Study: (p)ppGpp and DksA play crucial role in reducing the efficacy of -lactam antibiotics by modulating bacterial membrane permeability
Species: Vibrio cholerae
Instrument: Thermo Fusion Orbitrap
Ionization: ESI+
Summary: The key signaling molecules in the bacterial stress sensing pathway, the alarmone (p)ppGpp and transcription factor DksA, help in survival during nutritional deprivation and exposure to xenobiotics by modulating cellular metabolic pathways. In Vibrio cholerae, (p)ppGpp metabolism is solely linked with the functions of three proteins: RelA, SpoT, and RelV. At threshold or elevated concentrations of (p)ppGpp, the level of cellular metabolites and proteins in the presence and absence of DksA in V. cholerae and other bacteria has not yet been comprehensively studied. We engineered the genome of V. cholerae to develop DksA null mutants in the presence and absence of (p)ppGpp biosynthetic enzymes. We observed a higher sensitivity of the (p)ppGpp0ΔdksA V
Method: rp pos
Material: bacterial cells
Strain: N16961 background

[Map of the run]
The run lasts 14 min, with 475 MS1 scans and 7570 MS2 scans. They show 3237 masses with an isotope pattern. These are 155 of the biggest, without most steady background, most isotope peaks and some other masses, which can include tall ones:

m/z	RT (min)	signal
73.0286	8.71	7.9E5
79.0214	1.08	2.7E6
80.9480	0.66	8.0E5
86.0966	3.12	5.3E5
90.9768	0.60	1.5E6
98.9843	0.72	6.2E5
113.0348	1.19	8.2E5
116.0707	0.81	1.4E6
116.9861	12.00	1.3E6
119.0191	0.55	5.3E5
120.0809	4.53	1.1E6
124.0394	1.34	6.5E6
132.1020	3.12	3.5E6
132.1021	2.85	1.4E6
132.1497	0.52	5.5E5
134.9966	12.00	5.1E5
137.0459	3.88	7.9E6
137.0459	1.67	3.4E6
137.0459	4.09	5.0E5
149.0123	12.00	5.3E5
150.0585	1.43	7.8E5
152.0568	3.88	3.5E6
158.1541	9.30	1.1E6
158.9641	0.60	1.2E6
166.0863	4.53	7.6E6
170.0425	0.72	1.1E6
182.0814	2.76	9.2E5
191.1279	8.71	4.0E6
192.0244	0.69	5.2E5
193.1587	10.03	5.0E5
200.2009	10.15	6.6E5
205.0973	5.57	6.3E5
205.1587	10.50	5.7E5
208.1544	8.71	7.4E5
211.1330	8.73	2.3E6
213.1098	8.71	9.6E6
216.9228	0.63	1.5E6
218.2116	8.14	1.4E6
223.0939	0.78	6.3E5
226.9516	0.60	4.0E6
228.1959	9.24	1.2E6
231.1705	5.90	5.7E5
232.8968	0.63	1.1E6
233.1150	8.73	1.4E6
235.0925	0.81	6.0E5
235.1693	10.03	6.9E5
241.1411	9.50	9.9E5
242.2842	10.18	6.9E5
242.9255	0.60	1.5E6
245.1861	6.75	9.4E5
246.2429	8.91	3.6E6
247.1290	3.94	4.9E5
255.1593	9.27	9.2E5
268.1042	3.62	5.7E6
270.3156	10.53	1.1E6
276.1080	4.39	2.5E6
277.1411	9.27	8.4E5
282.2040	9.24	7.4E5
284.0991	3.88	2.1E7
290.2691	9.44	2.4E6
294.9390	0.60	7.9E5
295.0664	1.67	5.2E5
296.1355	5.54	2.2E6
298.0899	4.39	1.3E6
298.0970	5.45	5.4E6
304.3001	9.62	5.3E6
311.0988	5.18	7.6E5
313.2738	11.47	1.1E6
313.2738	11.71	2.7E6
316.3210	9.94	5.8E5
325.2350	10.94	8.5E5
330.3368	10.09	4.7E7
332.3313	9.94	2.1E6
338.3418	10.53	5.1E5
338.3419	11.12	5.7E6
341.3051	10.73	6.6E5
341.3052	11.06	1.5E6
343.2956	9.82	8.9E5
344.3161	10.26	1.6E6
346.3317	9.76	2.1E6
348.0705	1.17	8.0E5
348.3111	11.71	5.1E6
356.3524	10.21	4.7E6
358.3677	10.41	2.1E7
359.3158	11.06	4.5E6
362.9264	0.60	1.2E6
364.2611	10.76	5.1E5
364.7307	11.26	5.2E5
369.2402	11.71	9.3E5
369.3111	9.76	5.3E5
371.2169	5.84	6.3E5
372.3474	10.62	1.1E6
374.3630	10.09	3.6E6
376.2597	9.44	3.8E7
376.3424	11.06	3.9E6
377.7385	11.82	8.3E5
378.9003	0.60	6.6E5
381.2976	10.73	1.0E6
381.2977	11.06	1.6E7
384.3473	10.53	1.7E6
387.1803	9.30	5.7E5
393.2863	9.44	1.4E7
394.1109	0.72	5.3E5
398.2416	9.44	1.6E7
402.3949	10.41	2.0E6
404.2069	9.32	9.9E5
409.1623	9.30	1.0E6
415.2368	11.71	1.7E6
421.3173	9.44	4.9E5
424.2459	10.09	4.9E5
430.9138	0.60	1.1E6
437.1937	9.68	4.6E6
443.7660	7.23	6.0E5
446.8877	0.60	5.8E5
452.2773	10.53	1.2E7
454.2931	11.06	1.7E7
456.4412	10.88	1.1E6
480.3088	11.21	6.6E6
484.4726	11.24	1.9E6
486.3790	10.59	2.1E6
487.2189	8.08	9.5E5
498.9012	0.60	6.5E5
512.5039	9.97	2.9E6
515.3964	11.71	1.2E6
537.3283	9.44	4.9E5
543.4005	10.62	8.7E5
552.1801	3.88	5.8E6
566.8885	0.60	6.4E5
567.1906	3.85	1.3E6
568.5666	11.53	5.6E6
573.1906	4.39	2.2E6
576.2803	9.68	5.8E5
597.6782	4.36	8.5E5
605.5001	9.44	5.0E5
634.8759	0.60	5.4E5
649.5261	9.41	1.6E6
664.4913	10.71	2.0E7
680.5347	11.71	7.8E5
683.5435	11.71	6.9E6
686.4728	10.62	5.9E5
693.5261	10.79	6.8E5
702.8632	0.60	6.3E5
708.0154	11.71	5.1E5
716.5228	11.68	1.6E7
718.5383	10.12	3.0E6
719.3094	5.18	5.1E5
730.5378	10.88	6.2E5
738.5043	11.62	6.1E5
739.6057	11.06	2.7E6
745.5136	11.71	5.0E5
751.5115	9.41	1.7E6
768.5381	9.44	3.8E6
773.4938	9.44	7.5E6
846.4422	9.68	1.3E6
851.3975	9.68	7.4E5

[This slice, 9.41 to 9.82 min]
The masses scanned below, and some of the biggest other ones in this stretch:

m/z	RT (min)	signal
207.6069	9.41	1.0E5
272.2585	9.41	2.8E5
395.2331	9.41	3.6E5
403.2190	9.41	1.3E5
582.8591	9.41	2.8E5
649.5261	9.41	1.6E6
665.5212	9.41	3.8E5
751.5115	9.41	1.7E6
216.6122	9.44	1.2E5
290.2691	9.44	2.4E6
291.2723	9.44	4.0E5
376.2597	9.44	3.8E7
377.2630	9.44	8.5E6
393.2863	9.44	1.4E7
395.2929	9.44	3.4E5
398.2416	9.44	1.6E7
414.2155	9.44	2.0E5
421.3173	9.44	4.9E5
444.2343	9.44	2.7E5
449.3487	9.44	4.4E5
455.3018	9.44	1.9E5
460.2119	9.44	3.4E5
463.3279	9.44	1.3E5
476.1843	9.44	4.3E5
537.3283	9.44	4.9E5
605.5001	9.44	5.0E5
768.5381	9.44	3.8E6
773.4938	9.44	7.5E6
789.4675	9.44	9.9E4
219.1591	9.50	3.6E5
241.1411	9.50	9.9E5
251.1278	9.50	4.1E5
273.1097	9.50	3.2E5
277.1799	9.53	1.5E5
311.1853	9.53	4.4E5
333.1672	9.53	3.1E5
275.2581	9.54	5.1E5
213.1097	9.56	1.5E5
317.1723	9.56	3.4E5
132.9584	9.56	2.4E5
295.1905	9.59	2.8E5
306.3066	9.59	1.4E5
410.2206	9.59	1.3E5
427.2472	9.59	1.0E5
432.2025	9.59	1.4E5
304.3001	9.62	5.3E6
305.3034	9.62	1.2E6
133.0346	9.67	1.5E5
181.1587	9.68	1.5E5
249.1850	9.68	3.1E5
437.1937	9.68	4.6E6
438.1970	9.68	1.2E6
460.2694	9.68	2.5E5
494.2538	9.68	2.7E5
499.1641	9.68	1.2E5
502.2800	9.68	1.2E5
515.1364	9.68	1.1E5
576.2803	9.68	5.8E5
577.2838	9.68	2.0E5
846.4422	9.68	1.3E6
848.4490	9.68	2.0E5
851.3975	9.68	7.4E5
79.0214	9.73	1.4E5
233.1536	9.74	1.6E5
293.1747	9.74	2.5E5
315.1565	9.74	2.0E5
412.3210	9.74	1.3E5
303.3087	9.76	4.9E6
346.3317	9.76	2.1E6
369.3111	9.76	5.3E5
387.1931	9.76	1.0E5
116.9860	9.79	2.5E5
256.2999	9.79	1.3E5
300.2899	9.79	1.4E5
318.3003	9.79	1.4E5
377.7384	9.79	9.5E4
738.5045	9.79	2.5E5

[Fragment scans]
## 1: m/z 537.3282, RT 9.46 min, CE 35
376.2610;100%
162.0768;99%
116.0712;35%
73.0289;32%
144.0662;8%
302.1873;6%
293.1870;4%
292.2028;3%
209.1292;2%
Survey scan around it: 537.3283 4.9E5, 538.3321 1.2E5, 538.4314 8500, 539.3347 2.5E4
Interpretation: Tentative formulas, best first: C27H45N4O7+, score 0.70. Top candidate: [M+H]+ of C27H44N4O7. Assuming C27H45N4O7+: fragments: 376.2610 C21H34N3O3+, 302.1873 C17H24N3O2+, 162.0768 C6H12NO4+, 144.0662 C6H10NO3+, 116.0712 C5H10NO2+, 73.0289 C3H5O2+. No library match.

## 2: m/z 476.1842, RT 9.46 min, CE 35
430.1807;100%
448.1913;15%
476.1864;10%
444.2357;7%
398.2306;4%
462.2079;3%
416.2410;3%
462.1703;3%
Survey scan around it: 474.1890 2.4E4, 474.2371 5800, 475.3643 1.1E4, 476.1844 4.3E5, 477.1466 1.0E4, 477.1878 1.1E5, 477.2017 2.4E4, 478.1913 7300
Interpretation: Losses from the precursor: CO to 448.1913, CH2O2 to 430.1807. Formula: undetermined. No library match.

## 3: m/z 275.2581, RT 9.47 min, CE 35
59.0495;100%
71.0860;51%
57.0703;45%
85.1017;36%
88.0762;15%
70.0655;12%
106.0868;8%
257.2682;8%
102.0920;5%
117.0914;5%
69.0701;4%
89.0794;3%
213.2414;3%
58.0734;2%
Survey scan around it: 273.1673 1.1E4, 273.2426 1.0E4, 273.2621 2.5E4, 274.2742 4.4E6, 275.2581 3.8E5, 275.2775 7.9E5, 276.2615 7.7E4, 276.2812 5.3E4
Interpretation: By mass alone: 85.1017 C6H13+, 71.0860 C5H11+, 70.0655 C4H8N+, 59.0495 C3H7O+, 57.0703 C4H9+. Formula: undetermined. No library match. The spectrum may be mixed.

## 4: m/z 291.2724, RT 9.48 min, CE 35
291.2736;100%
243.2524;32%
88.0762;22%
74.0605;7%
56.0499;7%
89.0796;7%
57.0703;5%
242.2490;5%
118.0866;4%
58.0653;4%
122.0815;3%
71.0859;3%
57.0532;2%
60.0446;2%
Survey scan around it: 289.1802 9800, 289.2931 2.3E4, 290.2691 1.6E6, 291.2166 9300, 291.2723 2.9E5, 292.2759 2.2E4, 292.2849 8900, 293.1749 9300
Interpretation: Ion formula C16H36NO3+; adduct and structure open. The selected precursor is its M+1 isotope peak.

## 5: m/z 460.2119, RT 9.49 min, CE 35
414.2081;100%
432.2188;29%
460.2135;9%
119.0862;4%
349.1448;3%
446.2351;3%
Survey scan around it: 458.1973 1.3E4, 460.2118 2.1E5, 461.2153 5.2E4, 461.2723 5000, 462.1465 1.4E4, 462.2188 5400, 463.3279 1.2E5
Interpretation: Ion formula probably C28H30NO5+. A better scan would help confirm this.
Annotated peaks:
m/z 414.2081 C27H28NO3+
m/z 432.2188 C27H30NO4+
m/z 460.2135 precursor

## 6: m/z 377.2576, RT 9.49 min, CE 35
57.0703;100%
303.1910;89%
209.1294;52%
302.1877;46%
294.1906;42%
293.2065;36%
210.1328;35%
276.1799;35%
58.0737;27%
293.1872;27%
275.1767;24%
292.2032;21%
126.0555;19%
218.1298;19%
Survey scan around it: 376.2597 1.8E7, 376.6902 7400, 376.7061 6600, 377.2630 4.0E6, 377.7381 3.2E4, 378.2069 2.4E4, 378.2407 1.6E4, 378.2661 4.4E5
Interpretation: By mass alone: 126.0555 C6H8NO2+, 57.0703 C4H9+. Formula: undetermined. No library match. The spectrum may be mixed.

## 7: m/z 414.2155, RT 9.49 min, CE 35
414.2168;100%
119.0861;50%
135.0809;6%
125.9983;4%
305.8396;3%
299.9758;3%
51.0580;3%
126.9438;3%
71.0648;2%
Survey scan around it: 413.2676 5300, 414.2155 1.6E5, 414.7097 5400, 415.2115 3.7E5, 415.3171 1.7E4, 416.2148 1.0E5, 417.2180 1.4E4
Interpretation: Tentatively CC(C)(C)C(=O)Nc1cc(NC(=O)C(C)(C)C)cc(NC(=O)C(C)(C)C)c1 (C21H33N3O3, [M+K]+). Class: Benzene and substituted derivatives. Another ion of the same compound would help confirm this.
Annotated peaks:
m/z 119.0861 C9H11+
m/z 135.0809 C9H11O+
m/z 414.2168 precursor

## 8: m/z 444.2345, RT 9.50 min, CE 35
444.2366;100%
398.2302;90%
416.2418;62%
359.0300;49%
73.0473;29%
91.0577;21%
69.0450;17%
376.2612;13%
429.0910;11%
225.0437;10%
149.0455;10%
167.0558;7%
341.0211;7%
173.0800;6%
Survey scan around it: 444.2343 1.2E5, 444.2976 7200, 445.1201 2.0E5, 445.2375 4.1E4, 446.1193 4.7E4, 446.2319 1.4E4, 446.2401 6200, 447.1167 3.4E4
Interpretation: Losses from the precursor: CO to 416.2418, CH2O2 to 398.2302. By mass alone: 149.0455 C5H9O5+, 69.0450 C3H5N2+. Formula: undetermined. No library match.

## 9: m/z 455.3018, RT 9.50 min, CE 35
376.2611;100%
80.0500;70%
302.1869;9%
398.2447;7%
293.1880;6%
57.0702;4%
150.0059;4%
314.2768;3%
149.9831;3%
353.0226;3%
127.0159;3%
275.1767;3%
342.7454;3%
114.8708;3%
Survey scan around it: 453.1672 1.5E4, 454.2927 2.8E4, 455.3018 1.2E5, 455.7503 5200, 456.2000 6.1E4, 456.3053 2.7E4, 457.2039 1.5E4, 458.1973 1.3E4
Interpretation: Tentative formulas, best first: C26H39N4O3+, score 0.79. Top candidate: [M+H]+ of C26H38N4O3. Assuming C26H39N4O3+: peaks explained: 398.2447 C23H32N3O3+, 376.2611 C21H34N3O3+, 302.1869 C17H24N3O2+, 293.1880 C16H25N2O3+, 80.0500 C5H6N+, 57.0702 C4H9+. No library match.

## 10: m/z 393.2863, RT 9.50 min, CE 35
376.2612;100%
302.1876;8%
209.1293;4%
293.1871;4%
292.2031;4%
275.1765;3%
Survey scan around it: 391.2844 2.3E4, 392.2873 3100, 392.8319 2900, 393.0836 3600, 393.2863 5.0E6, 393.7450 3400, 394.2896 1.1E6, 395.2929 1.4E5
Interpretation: Comes out with scan 7, and together they fit one molecule, C21H33N3O3, as [M+K]+ there and [M+NH4]+ here. Tentatively CC(C)(C)C(=O)Nc1cc(NC(=O)C(C)(C)C)cc(NC(=O)C(C)(C)C)c1 (C21H33N3O3, [M+NH4]+). Class: Benzene and substituted derivatives.
Candidates for C21H33N3O3 [M+NH4]+, with the chance of each:
CC(C)(C)C(=O)Nc1cc(NC(=O)C(C)(C)C)cc(NC(=O)C(C)(C)C)c1 (66%)
N-[3,5-bis(2-methylbutanoylamino)phenyl]-2-methylbutanamide, CCC(C)C(=O)Nc1cc(NC(=O)C(C)CC)cc(NC(=O)C(C)CC)c1 (5%)
something else (29%)
Annotated peaks:
m/z 209.1293 C11H17N2O2+
m/z 376.2612 C21H34N3O3+

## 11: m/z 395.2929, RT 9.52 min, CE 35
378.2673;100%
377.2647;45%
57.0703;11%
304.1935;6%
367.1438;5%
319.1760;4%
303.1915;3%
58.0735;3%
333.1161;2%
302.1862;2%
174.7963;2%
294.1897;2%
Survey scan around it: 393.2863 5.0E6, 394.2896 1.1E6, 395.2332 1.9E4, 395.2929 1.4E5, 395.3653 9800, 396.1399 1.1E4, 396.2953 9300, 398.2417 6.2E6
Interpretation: Ion formula probably C21H37N4O3+. The selected precursor is its M+2 isotope peak.

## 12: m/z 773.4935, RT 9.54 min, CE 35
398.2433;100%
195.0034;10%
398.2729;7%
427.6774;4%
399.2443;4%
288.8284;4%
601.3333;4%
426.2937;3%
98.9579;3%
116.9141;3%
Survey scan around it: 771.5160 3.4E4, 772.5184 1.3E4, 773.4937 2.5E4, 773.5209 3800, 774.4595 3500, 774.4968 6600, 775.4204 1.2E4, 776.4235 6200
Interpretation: Elutes with scan 7, and the two masses fit one molecule, C21H33N3O3, as [M+K]+ there and [2M+Na]+ here. Likely CC(C)(C)C(=O)Nc1cc(NC(=O)C(C)(C)C)cc(NC(=O)C(C)(C)C)c1 (C21H33N3O3, [2M+Na]+). Another ion of the same compound would help confirm this.

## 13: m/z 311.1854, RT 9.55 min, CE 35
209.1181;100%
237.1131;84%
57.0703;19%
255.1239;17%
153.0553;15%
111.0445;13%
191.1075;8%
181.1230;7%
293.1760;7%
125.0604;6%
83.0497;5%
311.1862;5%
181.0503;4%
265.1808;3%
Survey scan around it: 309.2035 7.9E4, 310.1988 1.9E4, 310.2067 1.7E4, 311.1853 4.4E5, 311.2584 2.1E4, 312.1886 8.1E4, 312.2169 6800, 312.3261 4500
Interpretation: C17H27O5+; most likely C17H26O5 as [M+H]+. No structure assigned.
Annotated peaks:
m/z 57.0703 C4H9+
m/z 83.0497 C5H7O+
m/z 111.0445 C6H7O2+
m/z 125.0604 C7H9O2+
m/z 153.0553 C8H9O3+
m/z 181.1230 C11H17O2+
m/z 191.1075 C12H15O2+
m/z 209.1181 C12H17O3+
m/z 237.1131 C13H17O4+
m/z 255.1239 C13H19O5+
m/z 293.1760 C17H25O4+
m/z 311.1862 precursor

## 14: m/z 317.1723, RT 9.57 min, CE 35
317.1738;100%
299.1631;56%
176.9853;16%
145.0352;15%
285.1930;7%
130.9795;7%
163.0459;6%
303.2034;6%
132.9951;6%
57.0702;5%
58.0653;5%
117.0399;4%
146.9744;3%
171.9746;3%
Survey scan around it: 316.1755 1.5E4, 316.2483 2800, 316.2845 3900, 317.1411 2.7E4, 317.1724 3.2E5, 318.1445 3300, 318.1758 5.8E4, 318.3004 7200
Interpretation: Ion formula C17H26NaO4+; adduct and structure open. Another ion of the same compound would help confirm this.

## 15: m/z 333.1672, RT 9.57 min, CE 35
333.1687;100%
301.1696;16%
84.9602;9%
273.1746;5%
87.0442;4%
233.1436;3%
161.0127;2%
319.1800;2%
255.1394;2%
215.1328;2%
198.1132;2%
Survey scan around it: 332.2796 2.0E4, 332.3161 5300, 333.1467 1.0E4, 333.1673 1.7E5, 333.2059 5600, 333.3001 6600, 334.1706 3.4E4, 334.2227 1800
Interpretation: Appears at about the same time as scan 13, and the two masses fit one molecule, C17H26O5, as [M+H]+ there and [M+Na]+ here. That would make the ion C17H26NaO5+.

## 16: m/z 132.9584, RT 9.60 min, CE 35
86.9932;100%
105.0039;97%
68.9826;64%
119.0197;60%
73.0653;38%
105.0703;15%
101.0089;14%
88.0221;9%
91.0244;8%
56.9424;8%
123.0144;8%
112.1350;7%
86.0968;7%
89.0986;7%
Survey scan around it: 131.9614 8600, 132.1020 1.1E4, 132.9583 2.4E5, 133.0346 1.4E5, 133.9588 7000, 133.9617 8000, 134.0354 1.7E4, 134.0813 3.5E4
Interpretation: Formula: undetermined. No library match.

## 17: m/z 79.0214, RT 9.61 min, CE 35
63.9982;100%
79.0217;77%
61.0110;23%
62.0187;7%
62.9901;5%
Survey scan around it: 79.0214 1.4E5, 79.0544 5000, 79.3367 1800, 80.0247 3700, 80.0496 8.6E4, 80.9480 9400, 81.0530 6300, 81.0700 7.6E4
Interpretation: Best structure, with high confidence: Dimethyl sulfoxide, C[S+](C)[O-] (C2H6OS, [M+H]+).
Candidates for C2H6OS [M+H]+, with the chance of each:
Dimethyl sulfoxide, C[S+](C)[O-] (90%)
something else (10%)
Annotated peaks:
m/z 61.0110 C2H5S+
m/z 62.9901 CH3OS+
m/z 79.0217 precursor

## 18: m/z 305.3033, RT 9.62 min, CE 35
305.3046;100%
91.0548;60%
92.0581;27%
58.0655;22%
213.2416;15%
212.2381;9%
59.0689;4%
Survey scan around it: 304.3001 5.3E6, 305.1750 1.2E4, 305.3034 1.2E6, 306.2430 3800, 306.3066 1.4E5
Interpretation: Ion formula C21H38N+; adduct and structure open. The selected precursor is its M+1 isotope peak.

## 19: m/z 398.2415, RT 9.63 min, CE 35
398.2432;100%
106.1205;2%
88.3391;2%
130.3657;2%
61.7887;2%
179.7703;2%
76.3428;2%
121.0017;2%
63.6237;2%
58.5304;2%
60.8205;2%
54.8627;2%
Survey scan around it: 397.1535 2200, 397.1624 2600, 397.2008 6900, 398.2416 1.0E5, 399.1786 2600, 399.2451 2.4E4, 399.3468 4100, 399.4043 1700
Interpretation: Comes out with scan 12, and the two masses fit one molecule, C21H33N3O3, as [2M+Na]+ there and [M+Na]+ here. So this ion is probably C21H33N3NaO3+.

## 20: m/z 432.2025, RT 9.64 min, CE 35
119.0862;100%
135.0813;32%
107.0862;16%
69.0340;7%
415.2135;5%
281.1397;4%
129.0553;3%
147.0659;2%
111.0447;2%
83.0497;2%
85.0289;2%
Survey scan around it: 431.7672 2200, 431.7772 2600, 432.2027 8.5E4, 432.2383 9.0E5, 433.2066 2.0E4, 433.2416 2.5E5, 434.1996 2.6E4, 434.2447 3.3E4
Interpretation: By mass alone: 135.0813 C9H11O+, 119.0862 C9H11+, 107.0862 C8H11+, 69.0340 C4H5O+. Formula: undetermined. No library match. The spectrum may be mixed.

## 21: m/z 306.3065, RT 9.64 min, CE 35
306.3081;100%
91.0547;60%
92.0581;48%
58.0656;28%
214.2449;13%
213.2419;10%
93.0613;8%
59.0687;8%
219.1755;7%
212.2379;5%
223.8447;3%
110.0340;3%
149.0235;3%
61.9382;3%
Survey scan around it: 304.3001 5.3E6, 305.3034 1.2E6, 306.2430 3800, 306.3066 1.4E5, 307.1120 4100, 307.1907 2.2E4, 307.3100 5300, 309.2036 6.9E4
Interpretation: By mass alone: 91.0547 C7H7+, 58.0656 C3H8N+. Often a marker: 91.0547 (benzyl or tropylium); isomers are possible. Formula: undetermined. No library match.

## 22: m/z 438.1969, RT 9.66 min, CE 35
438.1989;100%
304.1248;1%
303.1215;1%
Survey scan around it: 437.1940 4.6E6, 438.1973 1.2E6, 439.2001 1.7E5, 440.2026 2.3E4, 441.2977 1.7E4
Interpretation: Ion formula probably C24H30NaO6+. The selected precursor is its M+1 isotope peak.

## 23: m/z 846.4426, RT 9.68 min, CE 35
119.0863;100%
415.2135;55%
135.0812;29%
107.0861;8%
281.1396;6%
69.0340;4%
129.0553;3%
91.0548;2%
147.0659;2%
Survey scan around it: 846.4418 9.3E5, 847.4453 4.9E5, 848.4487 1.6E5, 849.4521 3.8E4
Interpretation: By mass alone: 135.0812 C9H11O+, 119.0863 C9H11+, 107.0861 C8H11+. Formula: undetermined. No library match.

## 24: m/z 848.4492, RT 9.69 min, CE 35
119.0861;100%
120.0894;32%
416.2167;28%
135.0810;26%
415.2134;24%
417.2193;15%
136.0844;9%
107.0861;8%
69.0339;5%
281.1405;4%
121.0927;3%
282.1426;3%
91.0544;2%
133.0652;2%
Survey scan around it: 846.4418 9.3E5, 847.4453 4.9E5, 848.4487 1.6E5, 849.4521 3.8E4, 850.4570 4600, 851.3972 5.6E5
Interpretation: By mass alone: 135.0810 C9H11O+, 119.0861 C9H11+, 107.0861 C8H11+. Formula: undetermined. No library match.

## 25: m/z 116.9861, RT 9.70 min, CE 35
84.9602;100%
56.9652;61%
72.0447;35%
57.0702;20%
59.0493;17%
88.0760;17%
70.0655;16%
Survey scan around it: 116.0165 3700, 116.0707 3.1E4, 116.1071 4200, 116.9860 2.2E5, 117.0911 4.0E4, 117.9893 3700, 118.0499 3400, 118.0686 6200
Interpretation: Likely inorganic or metal-containing ion. A better scan would help confirm this.

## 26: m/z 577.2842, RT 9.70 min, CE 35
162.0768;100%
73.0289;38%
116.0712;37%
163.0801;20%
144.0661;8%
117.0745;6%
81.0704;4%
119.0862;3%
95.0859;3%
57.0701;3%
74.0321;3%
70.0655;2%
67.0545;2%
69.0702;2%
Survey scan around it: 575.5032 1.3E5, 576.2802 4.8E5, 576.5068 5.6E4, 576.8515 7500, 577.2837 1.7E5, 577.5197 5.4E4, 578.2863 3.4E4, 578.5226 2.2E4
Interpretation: By mass alone: 162.0768 C6H12NO4+, 144.0661 C6H10NO3+, 116.0712 C5H10NO2+, 73.0289 C3H5O2+. Tentative formulas, best first: C32H41N4O4S+, score 0.22. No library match.

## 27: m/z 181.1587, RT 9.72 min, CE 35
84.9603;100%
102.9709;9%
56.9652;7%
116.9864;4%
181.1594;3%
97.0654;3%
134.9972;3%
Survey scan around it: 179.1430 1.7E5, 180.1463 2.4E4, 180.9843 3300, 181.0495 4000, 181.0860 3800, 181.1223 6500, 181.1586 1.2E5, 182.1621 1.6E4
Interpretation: Ion formula probably C12H21O+. Possibly formed in the source. Some main peaks are unassigned, so the spectrum may be mixed.

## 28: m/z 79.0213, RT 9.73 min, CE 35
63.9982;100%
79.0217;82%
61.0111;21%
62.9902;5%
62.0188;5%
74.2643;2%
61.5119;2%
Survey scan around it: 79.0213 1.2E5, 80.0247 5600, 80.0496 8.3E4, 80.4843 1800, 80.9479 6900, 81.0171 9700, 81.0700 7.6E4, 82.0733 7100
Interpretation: Likely Dimethyl sulfoxide, C[S+](C)[O-] (C2H6OS, [M+H]+). A better scan would help confirm this.
Candidates for C2H6OS [M+H]+, with the chance of each:
Dimethyl sulfoxide, C[S+](C)[O-] (84%)
something else (16%)
Annotated peaks:
m/z 61.0111 C2H5S+
m/z 62.9902 CH3OS+
m/z 79.0217 precursor

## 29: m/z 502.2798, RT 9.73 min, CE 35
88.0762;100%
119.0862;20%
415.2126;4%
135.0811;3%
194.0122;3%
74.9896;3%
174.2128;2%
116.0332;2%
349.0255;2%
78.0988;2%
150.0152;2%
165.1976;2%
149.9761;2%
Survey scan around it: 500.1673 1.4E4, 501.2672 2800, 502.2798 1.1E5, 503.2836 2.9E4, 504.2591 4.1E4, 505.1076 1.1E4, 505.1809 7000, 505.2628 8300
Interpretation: By mass alone: 119.0862 C9H11+, 88.0762 C4H10NO+. Formula: undetermined. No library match.

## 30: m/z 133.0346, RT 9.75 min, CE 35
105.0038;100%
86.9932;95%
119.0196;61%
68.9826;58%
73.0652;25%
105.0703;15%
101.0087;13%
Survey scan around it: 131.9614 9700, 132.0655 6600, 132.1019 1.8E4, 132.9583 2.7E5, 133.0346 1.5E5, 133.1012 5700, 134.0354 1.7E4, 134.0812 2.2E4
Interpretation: Probably not a sample metabolite as such: magnesium adduct ion, MgC3H9O4+. The spectrum may be mixed.

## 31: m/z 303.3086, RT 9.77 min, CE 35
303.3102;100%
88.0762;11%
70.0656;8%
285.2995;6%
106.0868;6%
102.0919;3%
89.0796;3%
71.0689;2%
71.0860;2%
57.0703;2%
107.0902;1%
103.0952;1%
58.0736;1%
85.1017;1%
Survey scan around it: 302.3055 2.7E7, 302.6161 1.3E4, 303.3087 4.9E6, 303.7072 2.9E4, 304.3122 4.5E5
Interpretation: Ion formula C18H40NO2+; adduct and structure open. The selected precursor is its M+1 isotope peak.

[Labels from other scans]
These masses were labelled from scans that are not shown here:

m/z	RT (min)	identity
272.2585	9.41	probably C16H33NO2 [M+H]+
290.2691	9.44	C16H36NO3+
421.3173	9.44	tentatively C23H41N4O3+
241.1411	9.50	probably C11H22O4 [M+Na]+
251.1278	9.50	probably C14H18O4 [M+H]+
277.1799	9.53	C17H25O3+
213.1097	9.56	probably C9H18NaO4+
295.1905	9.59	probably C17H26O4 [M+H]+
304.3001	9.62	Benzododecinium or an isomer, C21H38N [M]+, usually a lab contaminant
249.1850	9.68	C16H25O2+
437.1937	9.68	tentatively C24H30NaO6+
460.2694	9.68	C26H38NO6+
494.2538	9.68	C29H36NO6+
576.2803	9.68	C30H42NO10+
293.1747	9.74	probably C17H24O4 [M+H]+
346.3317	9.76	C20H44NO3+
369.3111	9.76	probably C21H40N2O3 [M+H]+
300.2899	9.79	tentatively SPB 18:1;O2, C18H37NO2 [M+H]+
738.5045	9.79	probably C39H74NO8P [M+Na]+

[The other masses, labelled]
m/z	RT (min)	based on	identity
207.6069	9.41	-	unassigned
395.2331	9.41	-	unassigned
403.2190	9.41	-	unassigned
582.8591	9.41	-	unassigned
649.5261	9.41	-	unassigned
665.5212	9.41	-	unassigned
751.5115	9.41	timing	probably [2M+H]+ of the molecule that gives 773.4938 (C21H33N3O3), usually a lab contaminant
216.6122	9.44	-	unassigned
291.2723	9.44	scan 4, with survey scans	probably an isotope peak of 290.2691
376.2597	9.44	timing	probably [M+H]+ of the molecule that gives 773.4938 (C21H33N3O3), usually a lab contaminant
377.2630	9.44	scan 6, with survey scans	probably an isotope peak of 376.2597
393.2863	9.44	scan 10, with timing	probably [M+NH4]+ of the molecule that gives 773.4938 (C21H33N3O3), usually a lab contaminant
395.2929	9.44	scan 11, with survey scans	probably an isotope peak of 393.2863
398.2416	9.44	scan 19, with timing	probably [M+Na]+ of the molecule that gives 773.4938 (C21H33N3O3), usually a lab contaminant
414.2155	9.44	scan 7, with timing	probably [M+K]+ of the molecule that gives 773.4938 (C21H33N3O3), usually a lab contaminant
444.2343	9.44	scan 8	unassigned
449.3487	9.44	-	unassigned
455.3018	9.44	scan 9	unassigned
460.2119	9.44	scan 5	tentatively C28H30NO5+
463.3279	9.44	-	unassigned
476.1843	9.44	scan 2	unassigned
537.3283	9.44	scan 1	unassigned
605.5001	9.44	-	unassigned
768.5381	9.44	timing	probably [2M+NH4]+ of the molecule that gives 773.4938 (C21H33N3O3), usually a lab contaminant
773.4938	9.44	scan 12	likely CC(C)(C)C(=O)Nc1cc(NC(=O)C(C)(C)C)cc(NC(=O)C(C)(C)C)c1, C21H33N3O3 [2M+Na]+, usually a lab contaminant
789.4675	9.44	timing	probably [2M+K]+ of the molecule that gives 773.4938 (C21H33N3O3), usually a lab contaminant
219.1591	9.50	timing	probably [M+H]+ of the molecule that gives 241.1411 (C11H22O4)
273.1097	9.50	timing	probably [M+Na]+ of the molecule that gives 251.1278 (C14H18O4)
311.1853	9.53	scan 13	probably C17H26O5 [M+H]+
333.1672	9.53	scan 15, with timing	probably [M+Na]+ of the molecule that gives 311.1853 (C17H26O5)
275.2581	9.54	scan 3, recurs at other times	unassigned (perhaps background, or a peak's tail)
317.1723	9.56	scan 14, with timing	probably [M+Na]+ of the molecule that gives 295.1905 (C17H26O4)
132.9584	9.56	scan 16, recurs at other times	unassigned (perhaps background, or a peak's tail)
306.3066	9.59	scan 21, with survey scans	probably an isotope peak of 304.3001
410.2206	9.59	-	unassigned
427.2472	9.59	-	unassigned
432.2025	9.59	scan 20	unassigned
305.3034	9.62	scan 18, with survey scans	probably an isotope peak of 304.3001
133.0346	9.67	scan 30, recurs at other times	probably a magnesium adduct ion (perhaps background, or a peak's tail)
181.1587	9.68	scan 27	tentatively C12H21O+ (the spectrum may be mixed)
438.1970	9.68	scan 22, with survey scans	probably an isotope peak of 437.1937
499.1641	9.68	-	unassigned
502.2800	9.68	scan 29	unassigned
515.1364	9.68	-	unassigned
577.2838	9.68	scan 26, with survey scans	probably an isotope peak of 576.2803
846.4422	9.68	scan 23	unassigned
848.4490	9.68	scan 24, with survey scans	probably an isotope peak of 846.4422
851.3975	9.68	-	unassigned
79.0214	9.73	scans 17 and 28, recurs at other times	Dimethyl sulfoxide, C2H6OS [M+H]+, usually a lab contaminant (perhaps background, or a peak's tail)
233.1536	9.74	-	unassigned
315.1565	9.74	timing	probably [M+Na]+ of the molecule that gives 293.1747 (C17H24O4)
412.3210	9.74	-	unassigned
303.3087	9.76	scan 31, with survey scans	probably an isotope peak of 302.3054
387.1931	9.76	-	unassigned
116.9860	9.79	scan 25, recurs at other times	probably an inorganic or metal-containing ion (perhaps background, or a peak's tail)
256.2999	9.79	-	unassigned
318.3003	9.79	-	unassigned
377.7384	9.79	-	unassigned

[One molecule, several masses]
- At 9.44 min, 8 masses probably come from one molecule, likely CC(C)(C)C(=O)Nc1cc(NC(=O)C(C)(C)C)cc(NC(=O)C(C)(C)C)c1 (C21H33N3O3), usually a lab contaminant: 773.4938 [2M+Na]+, 376.2597 [M+H]+, 398.2416 [M+Na]+, 393.2863 [M+NH4]+, 414.2155 [M+K]+, 751.5115 [2M+H]+, 768.5381 [2M+NH4]+ and 789.4675 [2M+K]+.
- At 9.50 min, 2 masses probably come from one molecule, C11H22O4: 241.1411 [M+Na]+ and 219.1591 [M+H]+.
- At 9.50 min, 2 masses probably come from one molecule, C14H18O4: 251.1278 [M+H]+ and 273.1097 [M+Na]+.
- At 9.53 min, 2 masses probably come from one molecule, C17H26O5: 311.1853 [M+H]+ and 333.1672 [M+Na]+.
- At 9.59 min, 2 masses probably come from one molecule, C17H26O4: 295.1905 [M+H]+ and 317.1723 [M+Na]+.
- At 9.74 min, 2 masses probably come from one molecule, C17H24O4: 293.1747 [M+H]+ and 315.1565 [M+Na]+.